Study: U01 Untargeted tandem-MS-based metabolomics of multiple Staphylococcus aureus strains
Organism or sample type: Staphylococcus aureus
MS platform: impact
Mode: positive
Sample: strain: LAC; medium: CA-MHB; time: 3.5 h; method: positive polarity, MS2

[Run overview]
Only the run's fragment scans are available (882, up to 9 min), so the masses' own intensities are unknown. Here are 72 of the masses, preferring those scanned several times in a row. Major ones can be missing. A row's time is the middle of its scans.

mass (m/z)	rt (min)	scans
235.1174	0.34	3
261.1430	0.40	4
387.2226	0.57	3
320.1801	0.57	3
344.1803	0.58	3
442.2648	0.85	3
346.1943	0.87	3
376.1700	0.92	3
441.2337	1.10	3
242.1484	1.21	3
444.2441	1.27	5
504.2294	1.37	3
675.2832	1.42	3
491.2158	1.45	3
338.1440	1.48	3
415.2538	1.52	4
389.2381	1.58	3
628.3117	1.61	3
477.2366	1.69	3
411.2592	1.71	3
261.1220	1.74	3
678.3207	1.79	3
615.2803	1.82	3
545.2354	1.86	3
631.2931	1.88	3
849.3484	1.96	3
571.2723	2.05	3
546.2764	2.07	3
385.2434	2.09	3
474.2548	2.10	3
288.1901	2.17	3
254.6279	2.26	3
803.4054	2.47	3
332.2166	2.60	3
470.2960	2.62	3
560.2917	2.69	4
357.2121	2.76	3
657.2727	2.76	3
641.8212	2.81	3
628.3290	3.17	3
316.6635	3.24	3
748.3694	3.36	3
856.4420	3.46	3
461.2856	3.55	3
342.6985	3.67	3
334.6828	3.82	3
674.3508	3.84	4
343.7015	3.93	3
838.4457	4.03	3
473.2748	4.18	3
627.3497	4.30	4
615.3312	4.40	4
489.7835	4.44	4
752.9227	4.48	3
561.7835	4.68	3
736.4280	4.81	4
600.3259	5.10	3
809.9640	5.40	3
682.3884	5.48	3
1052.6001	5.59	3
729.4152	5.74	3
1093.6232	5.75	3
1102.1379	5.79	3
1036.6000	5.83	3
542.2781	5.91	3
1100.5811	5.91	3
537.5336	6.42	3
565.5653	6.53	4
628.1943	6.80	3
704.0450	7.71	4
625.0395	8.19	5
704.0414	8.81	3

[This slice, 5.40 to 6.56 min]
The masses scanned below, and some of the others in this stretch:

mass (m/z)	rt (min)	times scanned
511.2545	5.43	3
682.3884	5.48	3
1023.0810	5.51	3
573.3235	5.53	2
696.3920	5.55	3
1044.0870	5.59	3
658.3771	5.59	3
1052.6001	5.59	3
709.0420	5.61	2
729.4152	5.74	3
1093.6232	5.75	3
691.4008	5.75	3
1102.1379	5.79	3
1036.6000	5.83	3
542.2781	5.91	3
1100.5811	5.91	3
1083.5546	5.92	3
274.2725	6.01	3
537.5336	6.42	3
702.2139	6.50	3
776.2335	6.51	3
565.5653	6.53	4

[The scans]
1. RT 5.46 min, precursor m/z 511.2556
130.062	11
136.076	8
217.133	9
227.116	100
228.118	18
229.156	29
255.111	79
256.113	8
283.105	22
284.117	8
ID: Likely formula C27H34N4O6 ([M+H]+, ion C27H35N4O6+). This scan alone may not settle the call.
Peaks:
- m/z 283.105 C16H15N2O3+
- m/z 255.111 C15H15N2O2+
- m/z 227.116 C14H15N2O+
- m/z 217.133 C13H17N2O+
- m/z 136.076 C8H10NO+

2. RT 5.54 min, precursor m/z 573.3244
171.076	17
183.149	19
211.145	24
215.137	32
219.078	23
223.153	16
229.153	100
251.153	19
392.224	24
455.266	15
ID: Best ion formula, uncertain: C25H45N6O9+. This spectrum alone may not be enough to confirm it.
Peaks:
- m/z 455.266 C18H39N4O9+
- m/z 392.224 C18H34NO8+
- m/z 251.153 C17H19N2+
- m/z 229.153 C11H21N2O3+
- m/z 219.078 C16H11O+
- m/z 215.137 C10H19N2O3+
- m/z 211.145 C11H19N2O2+
- m/z 183.149 C10H19N2O+
- m/z 171.076 C7H11N2O3+

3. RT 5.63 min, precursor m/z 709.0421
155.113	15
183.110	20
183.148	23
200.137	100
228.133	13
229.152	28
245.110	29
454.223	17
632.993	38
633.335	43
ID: No formula scored well. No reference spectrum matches.

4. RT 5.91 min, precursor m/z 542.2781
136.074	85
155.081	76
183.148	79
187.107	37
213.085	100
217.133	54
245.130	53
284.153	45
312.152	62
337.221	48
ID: No formula scored well. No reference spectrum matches.

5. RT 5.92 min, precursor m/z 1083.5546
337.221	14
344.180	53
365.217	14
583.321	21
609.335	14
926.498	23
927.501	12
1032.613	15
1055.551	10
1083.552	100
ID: Precursor loses CO to 1055.551. No formula scored well. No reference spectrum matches.

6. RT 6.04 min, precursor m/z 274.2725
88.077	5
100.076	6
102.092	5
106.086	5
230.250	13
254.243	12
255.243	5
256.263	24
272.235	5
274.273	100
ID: Best ion formula, uncertain: C16H36NO2+.

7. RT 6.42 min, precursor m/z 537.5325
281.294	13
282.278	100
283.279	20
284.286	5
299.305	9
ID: Tentatively N-[2-(hexadecanoylamino)ethyl]hexadecanamide, CCCCCCCCCCCCCCCC(=O)NCCNC(=O)CCCCCCCCCCCCCCC or a related isomer (C34H68N2O2, [M+H]+). Likely class: Fatty Acyls.
Peaks:
- m/z 299.305 C18H39N2O+
- m/z 282.278 C18H36NO+
- m/z 281.294 C18H37N2+

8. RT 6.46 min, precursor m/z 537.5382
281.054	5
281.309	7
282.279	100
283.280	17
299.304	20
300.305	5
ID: Tentatively N-[2-(hexadecanoylamino)ethyl]hexadecanamide, CCCCCCCCCCCCCCCC(=O)NCCNC(=O)CCCCCCCCCCCCCCC or a related isomer (C34H68N2O2, [M+H]+). Likely class: Fatty Acyls.
Peaks:
- m/z 299.304 C18H39N2O+
- m/z 282.279 C18H36NO+

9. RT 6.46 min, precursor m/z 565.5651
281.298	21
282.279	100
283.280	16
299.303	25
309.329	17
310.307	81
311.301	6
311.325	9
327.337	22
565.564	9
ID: [M+H]+ of C36H72N2O2; probably N-[2-(hexadecanoylamino)ethyl]octadecanamide, CCCCCCCCCCCCCCCCCC(=O)NCCNC(=O)CCCCCCCCCCCCCCC or a near isomer.
Peaks:
- m/z 565.564 C36H73N2O2+ (precursor)
- m/z 327.337 C20H43N2O+
- m/z 311.301 C19H39N2O+
- m/z 310.307 C20H40NO+
- m/z 299.303 C18H39N2O+
- m/z 282.279 C18H36NO+

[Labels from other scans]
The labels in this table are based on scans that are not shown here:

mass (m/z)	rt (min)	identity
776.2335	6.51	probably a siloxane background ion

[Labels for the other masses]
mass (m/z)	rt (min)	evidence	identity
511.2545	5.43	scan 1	probably C27H34N4O6 [M+H]+
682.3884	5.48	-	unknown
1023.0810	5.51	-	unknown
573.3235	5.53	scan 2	tentatively C25H45N6O9+
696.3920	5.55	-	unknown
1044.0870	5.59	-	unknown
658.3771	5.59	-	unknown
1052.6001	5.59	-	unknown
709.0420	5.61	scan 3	unknown
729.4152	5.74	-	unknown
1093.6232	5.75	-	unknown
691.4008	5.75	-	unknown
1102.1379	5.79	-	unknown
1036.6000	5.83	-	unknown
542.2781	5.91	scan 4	unknown
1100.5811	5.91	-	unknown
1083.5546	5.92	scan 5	unknown
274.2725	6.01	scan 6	tentatively C16H36NO2+
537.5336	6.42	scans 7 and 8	tentatively N-[2-(hexadecanoylamino)ethyl]hexadecanamide or an isomer, C34H68N2O2 [M+H]+, usually a lab contaminant
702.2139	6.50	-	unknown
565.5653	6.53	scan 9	likely N-[2-(hexadecanoylamino)ethyl]octadecanamide or an isomer, C36H72N2O2 [M+H]+, usually a lab contaminant